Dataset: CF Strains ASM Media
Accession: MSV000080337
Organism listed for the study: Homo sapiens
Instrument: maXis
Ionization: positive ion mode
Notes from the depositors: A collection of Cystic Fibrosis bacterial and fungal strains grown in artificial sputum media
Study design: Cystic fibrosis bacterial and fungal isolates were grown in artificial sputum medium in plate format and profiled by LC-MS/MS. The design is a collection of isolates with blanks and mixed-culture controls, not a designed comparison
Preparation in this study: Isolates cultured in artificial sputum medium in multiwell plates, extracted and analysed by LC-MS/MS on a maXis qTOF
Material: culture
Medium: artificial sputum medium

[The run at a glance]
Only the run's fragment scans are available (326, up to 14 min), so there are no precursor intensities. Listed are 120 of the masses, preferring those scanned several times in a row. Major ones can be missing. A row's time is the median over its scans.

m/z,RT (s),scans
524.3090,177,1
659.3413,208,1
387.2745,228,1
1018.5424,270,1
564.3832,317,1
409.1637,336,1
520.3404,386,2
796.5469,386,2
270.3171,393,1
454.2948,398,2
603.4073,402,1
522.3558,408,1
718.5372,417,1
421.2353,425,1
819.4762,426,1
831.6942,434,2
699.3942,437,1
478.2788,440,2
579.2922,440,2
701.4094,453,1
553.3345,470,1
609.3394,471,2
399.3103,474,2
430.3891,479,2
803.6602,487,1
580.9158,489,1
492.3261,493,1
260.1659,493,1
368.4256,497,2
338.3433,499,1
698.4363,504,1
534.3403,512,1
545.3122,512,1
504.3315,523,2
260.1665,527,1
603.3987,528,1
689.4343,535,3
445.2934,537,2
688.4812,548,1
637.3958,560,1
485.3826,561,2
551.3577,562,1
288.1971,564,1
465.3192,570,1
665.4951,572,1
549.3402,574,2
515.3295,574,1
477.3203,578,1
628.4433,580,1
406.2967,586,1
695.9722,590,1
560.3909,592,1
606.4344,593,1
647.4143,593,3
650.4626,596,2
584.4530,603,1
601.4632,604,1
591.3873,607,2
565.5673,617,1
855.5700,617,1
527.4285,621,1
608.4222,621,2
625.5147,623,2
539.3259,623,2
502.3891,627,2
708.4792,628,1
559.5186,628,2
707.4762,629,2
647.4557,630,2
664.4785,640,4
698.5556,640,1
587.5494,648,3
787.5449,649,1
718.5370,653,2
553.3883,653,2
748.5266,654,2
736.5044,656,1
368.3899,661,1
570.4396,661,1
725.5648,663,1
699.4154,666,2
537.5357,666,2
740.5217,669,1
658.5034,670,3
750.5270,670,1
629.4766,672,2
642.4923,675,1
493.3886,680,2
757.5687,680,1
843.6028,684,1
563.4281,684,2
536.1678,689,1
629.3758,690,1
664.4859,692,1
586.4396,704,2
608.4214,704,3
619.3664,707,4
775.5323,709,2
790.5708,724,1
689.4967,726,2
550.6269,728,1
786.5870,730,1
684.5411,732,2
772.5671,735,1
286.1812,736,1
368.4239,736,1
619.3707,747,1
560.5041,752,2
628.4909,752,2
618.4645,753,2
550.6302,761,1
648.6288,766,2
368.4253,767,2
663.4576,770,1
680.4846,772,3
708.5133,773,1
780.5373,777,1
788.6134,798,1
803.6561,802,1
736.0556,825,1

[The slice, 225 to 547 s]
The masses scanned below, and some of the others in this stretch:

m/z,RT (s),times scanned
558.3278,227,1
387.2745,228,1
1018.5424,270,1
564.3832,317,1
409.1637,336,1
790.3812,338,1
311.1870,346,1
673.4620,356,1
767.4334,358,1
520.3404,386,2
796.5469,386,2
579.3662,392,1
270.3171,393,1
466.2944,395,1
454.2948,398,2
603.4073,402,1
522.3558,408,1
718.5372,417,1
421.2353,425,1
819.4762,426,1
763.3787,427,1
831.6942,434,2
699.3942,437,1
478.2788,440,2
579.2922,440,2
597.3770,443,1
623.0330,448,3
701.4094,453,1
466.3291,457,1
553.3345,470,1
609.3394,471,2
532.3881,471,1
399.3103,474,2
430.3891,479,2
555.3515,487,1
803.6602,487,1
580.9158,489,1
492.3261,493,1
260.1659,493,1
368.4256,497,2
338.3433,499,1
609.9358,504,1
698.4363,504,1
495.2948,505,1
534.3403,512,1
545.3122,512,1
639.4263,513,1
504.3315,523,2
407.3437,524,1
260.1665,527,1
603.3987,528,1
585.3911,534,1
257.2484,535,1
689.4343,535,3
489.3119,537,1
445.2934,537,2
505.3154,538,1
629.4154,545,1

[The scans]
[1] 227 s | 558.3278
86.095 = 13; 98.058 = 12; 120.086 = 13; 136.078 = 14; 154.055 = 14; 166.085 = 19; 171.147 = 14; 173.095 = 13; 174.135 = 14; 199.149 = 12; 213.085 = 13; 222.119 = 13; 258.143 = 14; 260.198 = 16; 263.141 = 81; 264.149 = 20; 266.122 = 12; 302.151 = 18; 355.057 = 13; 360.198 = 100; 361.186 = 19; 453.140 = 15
Best ion formula, uncertain: C29H44N5O6+. (p = 0.59).
Assigned peaks: 86.095 = C5H12N+; 174.135 = C6H16N5O+; 199.149 = C15H19+; 222.119 = C6H16N5O4+; 258.143 = C11H20N3O4+; 260.198 = C12H26N3O3+; 263.141 = C14H19N2O3+; 264.149 = C17H18N3+; 302.151 = C16H20N3O3+; 361.186 = C18H25N4O4+

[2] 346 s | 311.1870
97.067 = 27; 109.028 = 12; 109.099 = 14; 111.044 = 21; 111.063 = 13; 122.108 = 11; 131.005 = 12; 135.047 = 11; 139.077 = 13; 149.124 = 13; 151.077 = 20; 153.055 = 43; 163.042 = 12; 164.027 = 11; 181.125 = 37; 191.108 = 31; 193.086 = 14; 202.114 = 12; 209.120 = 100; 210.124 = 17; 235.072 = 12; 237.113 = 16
Best ion formula, uncertain: C17H27O5+. This scan alone may not settle the call. Some main peaks are unassigned, so the spectrum may be mixed.

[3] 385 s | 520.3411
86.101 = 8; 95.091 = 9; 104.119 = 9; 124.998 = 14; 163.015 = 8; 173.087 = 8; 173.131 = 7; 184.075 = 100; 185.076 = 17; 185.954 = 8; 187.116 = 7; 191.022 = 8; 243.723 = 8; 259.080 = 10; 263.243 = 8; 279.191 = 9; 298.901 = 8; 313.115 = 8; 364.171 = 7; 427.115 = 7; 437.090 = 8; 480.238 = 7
Ion formula C26H51NO7P+; adduct and structure open. (p = 0.98). Class: Glycerophospholipids.
Assigned peaks: 163.015 = C5H8O4P+; 173.131 = C13H17+; 184.075 = C12H10NO+

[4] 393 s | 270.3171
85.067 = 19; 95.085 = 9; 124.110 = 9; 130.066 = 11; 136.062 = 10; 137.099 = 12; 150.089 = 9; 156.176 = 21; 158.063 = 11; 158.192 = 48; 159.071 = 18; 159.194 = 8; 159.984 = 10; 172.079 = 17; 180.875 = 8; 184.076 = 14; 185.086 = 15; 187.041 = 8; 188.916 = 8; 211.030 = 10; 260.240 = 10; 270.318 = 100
Ion formula C18H40N+; adduct and structure open. This scan alone may not settle the call.

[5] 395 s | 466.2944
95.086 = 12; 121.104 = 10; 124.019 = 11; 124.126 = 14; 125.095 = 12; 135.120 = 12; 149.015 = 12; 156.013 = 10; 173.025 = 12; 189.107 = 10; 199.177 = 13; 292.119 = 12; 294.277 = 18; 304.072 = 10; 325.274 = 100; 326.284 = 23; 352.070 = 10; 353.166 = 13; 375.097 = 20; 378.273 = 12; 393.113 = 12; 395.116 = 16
Best ion formula, uncertain: C22H45NO7P+. (p = 0.57).
Assigned peaks: 95.086 = C7H11+; 125.095 = C8H13O+; 294.277 = C19H36NO+; 325.274 = C20H37O3+

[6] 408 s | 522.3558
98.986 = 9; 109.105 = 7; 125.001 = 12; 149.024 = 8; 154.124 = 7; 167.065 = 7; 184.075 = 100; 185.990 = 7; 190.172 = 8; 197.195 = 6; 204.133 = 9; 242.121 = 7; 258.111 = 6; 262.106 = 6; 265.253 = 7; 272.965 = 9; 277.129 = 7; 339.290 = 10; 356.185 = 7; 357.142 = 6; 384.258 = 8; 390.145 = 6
Ion formula C26H53NO7P+; adduct and structure open. (p = 1.00). Class: Glycerophospholipids.
Assigned peaks: 149.024 = C8H5O3+; 265.253 = C18H33O+; 339.290 = C21H39O3+; 356.185 = C14H31NO7P+

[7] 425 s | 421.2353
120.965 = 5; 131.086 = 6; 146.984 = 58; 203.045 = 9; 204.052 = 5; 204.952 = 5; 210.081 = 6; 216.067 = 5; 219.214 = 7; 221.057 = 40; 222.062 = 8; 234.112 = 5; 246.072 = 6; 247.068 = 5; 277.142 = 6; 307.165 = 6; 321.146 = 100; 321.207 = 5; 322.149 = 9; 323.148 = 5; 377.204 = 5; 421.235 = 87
Level 3: C18H39O7P | [M+Na]+ | Tri(butoxyethyl)phosphate or isomer | CCCCOCCOP(=O)(OCCOCCCC)OCCOCCCC.
Assigned peaks: 146.984 = C4H4O4P+; 203.045 = C6H13NaO4P+; 321.146 = C12H27NaO6P+; 421.235 = C18H39NaO7P+ precursor

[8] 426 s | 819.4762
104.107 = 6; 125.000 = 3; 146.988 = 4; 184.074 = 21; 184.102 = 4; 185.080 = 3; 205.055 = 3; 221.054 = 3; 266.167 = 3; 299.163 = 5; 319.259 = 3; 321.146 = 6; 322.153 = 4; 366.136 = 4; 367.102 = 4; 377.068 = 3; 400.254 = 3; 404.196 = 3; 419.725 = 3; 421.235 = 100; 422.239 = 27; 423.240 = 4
Elutes with scan 7, and the two masses fit one molecule, C18H39O7P, as [M+Na]+ there and [2M+Na]+ here. That would make the ion C36H78NaO14P2+.

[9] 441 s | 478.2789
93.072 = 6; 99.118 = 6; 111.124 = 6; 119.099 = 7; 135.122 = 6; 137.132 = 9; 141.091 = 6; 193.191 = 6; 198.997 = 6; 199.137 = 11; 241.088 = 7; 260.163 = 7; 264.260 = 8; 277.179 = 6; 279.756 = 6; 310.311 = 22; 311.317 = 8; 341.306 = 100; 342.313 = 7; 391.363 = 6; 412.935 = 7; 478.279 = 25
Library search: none. Formula: undetermined. Fragments with one fitting formula: 137.132 C10H17+, 99.118 C7H15+.

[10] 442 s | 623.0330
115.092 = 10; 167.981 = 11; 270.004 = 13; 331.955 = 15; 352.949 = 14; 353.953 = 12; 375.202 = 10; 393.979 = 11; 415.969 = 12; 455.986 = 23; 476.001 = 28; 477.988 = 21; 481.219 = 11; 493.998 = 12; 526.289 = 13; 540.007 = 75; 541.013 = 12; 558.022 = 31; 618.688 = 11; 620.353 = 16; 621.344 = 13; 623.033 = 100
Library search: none. Formula: undetermined.

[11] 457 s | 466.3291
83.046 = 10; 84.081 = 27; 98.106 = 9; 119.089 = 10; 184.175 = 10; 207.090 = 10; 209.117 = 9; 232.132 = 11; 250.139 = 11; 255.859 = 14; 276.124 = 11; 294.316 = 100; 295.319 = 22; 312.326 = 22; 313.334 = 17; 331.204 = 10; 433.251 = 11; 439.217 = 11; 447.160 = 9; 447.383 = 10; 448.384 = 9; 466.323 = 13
Ion formula C23H49NO6P+; adduct and structure open. (p = 0.98).
Assigned peaks: 84.081 = C5H10N+; 209.117 = C12H17O3+; 232.132 = C14H18NO2+; 294.316 = C20H40N+; 312.326 = C20H42NO+

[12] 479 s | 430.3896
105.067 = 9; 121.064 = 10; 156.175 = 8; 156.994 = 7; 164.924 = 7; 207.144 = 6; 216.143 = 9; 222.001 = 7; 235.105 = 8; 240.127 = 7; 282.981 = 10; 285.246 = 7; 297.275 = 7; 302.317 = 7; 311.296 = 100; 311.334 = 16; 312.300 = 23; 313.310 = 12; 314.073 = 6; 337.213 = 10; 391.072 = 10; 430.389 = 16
Best ion formula, uncertain: C25H52NO4+. (p = 0.79).
Assigned peaks: 121.064 = C8H9O+; 156.175 = C10H22N+; 311.296 = C20H39O2+; 313.310 = C20H41O2+; 430.389 = C25H52NO4+ precursor

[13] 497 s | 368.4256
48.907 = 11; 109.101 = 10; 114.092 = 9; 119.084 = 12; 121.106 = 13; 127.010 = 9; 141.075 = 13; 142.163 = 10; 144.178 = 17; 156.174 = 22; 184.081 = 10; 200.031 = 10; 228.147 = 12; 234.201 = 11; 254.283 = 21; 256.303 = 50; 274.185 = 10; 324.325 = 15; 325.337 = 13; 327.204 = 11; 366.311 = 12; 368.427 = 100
Ion C25H54N+, likely [M]+ of C25H54N; structure open. Some main peaks are unassigned, so the spectrum may be mixed.

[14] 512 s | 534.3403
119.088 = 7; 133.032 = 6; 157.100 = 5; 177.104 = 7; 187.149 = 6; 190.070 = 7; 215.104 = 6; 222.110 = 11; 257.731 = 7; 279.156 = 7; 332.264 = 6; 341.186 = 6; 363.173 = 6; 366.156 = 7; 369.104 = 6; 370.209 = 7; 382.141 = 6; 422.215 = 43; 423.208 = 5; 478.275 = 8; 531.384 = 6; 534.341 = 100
Best ion formula, uncertain: C28H49NNaO7+. (p = 0.59).
Assigned peaks: 187.149 = C14H19+; 215.104 = C12H16NaO2+; 222.110 = C10H17NNaO3+; 279.156 = C14H24NaO4+; 366.156 = C16H25NNaO7+; 422.215 = C20H33NNaO7+; 478.275 = C24H41NNaO7+ loss of C4H8; 534.341 = C28H49NNaO7+ precursor

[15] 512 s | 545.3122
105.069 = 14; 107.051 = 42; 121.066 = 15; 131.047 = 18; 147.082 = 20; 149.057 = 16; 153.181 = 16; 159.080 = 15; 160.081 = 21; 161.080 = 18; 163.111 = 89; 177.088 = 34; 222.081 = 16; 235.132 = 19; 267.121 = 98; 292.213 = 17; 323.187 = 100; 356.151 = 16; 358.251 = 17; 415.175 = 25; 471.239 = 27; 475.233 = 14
Best ion formula, uncertain: C31H45O8+. (p = 0.80).
Ranked candidates for C31H44O8 [M+H]+: CC(C)(C)c1cc(CCC(=O)OCC(CO)(CO)COC(=O)CCc2ccc(O)c(C(C)(C)C)c2)ccc1O: 0.19; CCCCOc1cccc(CC=C=C(Cc2cccc(OCCCC)c2)C(O)C(O)C(O)C(O)C(O)CO)c1: 0.03; CCCCOc1ccccc1CC=C=C(Cc1ccccc1OCCCC)C(O)C(O)C(O)C(O)C(O)CO: 0.03; not listed: 0.75
Assigned peaks: 105.069 = C8H9+; 159.080 = C11H11O+; 161.080 = C7H13O4+; 163.111 = C11H15O+; 235.132 = C14H19O3+; 267.121 = C14H19O5+; 323.187 = C18H27O5+; 415.175 = C23H27O7+; 471.239 = C27H35O7+ loss of C4H10O; 475.233 = C26H35O8+ loss of C5H10

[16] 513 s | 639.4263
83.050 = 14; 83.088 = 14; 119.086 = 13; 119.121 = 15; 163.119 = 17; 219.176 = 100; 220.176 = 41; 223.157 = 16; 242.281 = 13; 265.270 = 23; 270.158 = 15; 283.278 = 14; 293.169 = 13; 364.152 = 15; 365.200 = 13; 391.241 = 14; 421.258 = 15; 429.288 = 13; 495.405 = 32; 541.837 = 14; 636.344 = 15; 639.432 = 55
Best ion formula, uncertain: C39H59O7+. Another ion of the same compound would help confirm this. Some main peaks are unassigned, so the spectrum may be mixed.

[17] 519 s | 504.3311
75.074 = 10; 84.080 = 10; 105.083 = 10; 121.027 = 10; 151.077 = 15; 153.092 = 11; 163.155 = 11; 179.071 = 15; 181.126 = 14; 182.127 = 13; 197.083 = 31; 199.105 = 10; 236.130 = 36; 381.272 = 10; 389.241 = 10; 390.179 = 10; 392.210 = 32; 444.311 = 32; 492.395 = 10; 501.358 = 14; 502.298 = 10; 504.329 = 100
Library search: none. Formula: undetermined. Mass differences fit C2H4O2 to 444.311. Fragments with one fitting formula: 163.155 C6H19N4O+, 153.092 C9H13O2+, 84.080 C5H10N+.

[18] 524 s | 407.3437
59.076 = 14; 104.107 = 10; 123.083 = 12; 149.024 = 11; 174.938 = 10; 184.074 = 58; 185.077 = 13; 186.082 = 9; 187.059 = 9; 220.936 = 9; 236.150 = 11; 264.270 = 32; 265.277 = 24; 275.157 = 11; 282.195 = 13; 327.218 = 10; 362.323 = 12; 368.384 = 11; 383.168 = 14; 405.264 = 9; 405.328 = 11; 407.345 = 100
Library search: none. Formula: undetermined. Mass differences fit CH3NO to 362.323. Fragments with one fitting formula: 104.107 C5H14NO+.

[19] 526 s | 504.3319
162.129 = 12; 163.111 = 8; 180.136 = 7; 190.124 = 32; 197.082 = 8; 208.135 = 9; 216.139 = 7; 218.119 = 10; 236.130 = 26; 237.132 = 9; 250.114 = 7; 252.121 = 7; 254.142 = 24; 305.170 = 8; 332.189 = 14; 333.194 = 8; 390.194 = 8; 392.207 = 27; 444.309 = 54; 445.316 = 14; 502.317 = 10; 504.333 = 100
Best ion formula, uncertain: C27H47NNaO6+. (p = 0.61).
Assigned peaks: 162.129 = C11H16N+; 163.111 = C11H15O+; 180.136 = C9H19NNaO+; 190.124 = C12H16NO+; 197.082 = C10H13O4+; 208.135 = C12H18NO2+; 216.139 = C14H18NO+; 218.119 = C13H16NO2+; 236.130 = C13H18NO3+; 252.121 = C11H19NNaO4+; 305.170 = C16H26NaO4+; 392.207 = C19H31NNaO6+; 444.309 = C25H43NNaO4+ loss of C2H4O2; 504.333 = C27H47NNaO6+ precursor

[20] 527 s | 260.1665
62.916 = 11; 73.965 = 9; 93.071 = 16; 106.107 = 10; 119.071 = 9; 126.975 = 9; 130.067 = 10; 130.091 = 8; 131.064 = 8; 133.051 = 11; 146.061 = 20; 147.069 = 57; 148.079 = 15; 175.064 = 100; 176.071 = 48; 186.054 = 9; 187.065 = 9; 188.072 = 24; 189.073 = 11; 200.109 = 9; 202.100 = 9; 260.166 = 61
Ion C16H22NO2+, likely [M+H]+ of C16H21NO2; structure open. (p = 0.86). Class: Quinolines and derivatives.
Ranked candidates for C16H21NO2 [M+H]+: 2-heptyl-3-hydroxy-4(1H)-Quinolone, CCCCCCCc1nc2ccccc2c(O)c1O: 0.43; not listed: 0.57
Assigned peaks: 93.071 = C7H9+; 130.067 = C9H8N+; 146.061 = C9H8NO+; 176.071 = C10H10NO2+ loss of C6H12; 188.072 = C11H10NO2+ loss of C5H12; 260.166 = C16H22NO2+ precursor

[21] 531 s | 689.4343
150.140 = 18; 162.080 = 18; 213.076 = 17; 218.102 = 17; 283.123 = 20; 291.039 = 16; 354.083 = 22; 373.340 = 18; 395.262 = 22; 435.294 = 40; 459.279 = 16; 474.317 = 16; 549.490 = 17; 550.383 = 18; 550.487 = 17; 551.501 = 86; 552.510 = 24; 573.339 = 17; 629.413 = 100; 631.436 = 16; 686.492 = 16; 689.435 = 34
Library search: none. Formula: undetermined. Mass differences fit C2H4O2 to 629.413.

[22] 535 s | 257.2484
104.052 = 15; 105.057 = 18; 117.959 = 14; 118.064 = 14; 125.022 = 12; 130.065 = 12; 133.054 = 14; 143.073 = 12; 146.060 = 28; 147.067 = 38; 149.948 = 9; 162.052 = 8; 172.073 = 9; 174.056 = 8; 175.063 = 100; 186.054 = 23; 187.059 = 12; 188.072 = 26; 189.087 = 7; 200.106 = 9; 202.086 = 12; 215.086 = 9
Best ion formula, uncertain: C16H33O2+. This scan alone may not settle the call. Some main peaks are unassigned, so the spectrum may be mixed.

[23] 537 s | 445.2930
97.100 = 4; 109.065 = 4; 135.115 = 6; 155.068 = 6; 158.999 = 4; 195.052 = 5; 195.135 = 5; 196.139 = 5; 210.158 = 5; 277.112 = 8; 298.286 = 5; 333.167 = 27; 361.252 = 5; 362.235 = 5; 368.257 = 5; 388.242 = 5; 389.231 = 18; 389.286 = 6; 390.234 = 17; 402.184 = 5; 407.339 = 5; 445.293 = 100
Best ion formula, uncertain: C25H42NaO5+. Another ion of the same compound would help confirm this.

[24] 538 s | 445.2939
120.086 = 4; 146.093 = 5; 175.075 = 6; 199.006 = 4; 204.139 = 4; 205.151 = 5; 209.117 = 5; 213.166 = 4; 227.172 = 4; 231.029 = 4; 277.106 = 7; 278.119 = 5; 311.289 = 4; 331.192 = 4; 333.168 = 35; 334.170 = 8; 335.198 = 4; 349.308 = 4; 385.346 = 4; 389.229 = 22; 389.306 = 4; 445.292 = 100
Best ion formula, uncertain: C25H42NaO5+. Another ion of the same compound would help confirm this. (p = 0.70).
Assigned peaks: 175.075 = C11H11O2+; 277.106 = C13H18NaO5+; 333.168 = C17H26NaO5+; 389.229 = C21H34NaO5+ loss of C4H8; 445.292 = C25H42NaO5+ precursor

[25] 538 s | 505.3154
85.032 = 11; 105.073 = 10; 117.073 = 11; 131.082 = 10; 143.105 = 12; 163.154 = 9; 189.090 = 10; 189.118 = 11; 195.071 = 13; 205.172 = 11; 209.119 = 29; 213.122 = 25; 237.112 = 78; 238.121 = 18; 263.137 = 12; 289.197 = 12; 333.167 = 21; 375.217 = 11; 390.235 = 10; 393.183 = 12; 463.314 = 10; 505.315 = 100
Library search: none. Formula: undetermined. Fragments with one fitting formula: 163.154 C6H19N4O+.

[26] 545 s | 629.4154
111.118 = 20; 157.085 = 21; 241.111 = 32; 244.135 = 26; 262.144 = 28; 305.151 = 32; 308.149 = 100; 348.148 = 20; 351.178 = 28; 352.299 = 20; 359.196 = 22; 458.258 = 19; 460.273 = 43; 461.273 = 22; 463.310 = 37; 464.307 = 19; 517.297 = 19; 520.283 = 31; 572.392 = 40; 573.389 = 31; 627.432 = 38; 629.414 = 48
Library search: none. Formula: undetermined. Fragments with one fitting formula: 111.118 C8H15+.

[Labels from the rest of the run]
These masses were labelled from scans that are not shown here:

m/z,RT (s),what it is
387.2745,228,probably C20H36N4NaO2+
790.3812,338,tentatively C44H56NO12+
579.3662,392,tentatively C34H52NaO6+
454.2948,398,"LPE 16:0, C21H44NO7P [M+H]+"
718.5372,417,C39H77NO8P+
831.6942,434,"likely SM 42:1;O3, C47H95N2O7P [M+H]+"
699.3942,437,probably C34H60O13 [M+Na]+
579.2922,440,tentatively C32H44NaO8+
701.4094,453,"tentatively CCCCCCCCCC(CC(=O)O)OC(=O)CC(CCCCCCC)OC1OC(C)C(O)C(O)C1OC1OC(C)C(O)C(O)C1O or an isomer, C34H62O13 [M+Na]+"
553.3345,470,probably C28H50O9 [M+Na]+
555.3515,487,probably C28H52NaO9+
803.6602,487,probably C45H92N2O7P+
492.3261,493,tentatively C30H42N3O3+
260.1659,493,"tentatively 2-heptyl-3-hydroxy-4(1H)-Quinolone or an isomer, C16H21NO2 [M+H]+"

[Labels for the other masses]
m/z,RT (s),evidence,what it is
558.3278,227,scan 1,tentatively C29H44N5O6+
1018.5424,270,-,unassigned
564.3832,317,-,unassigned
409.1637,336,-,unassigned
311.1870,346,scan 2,tentatively C17H27O5+ (the spectrum may be mixed)
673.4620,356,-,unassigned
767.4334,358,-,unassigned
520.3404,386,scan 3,C26H51NO7P+
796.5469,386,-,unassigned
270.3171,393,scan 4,probably C18H40N+
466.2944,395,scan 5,tentatively C22H45NO7P+
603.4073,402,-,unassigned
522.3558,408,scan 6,C26H53NO7P+
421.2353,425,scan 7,"tentatively Tri(butoxyethyl)phosphate or an isomer, C18H39O7P [M+Na]+, usually a lab contaminant"
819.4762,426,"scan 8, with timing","probably [2M+Na]+ of the molecule that gives 421.2353 (tentatively Tri(butoxyethyl)phosphate or an isomer), usually a lab contaminant"
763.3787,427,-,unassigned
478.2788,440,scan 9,unassigned
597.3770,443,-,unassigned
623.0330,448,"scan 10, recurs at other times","unassigned (perhaps background, or a peak's tail)"
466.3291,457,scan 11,C23H49NO6P+
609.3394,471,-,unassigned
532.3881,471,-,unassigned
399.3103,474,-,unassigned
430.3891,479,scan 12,tentatively C25H52NO4+
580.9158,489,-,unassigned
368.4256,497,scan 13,probably C25H54N [M]+ (the spectrum may be mixed)
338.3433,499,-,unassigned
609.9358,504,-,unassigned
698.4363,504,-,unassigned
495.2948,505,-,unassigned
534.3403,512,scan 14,tentatively C28H49NNaO7+
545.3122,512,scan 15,tentatively C31H45O8+
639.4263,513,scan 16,tentatively C39H59O7+ (the spectrum may be mixed)
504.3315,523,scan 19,tentatively C27H47NNaO6+
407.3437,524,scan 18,unassigned
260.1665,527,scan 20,probably C16H21NO2 [M+H]+
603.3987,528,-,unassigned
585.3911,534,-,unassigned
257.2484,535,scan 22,tentatively C16H33O2+ (the spectrum may be mixed)
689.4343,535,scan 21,unassigned
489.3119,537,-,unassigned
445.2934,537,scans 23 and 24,tentatively C25H42NaO5+
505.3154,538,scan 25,unassigned
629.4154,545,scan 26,unassigned

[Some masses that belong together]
- At 425 s, 2 masses probably come from one molecule, tentatively Tri(butoxyethyl)phosphate or an isomer (C18H39O7P), usually a lab contaminant: 421.2353 [M+Na]+ and 819.4762 [2M+Na]+.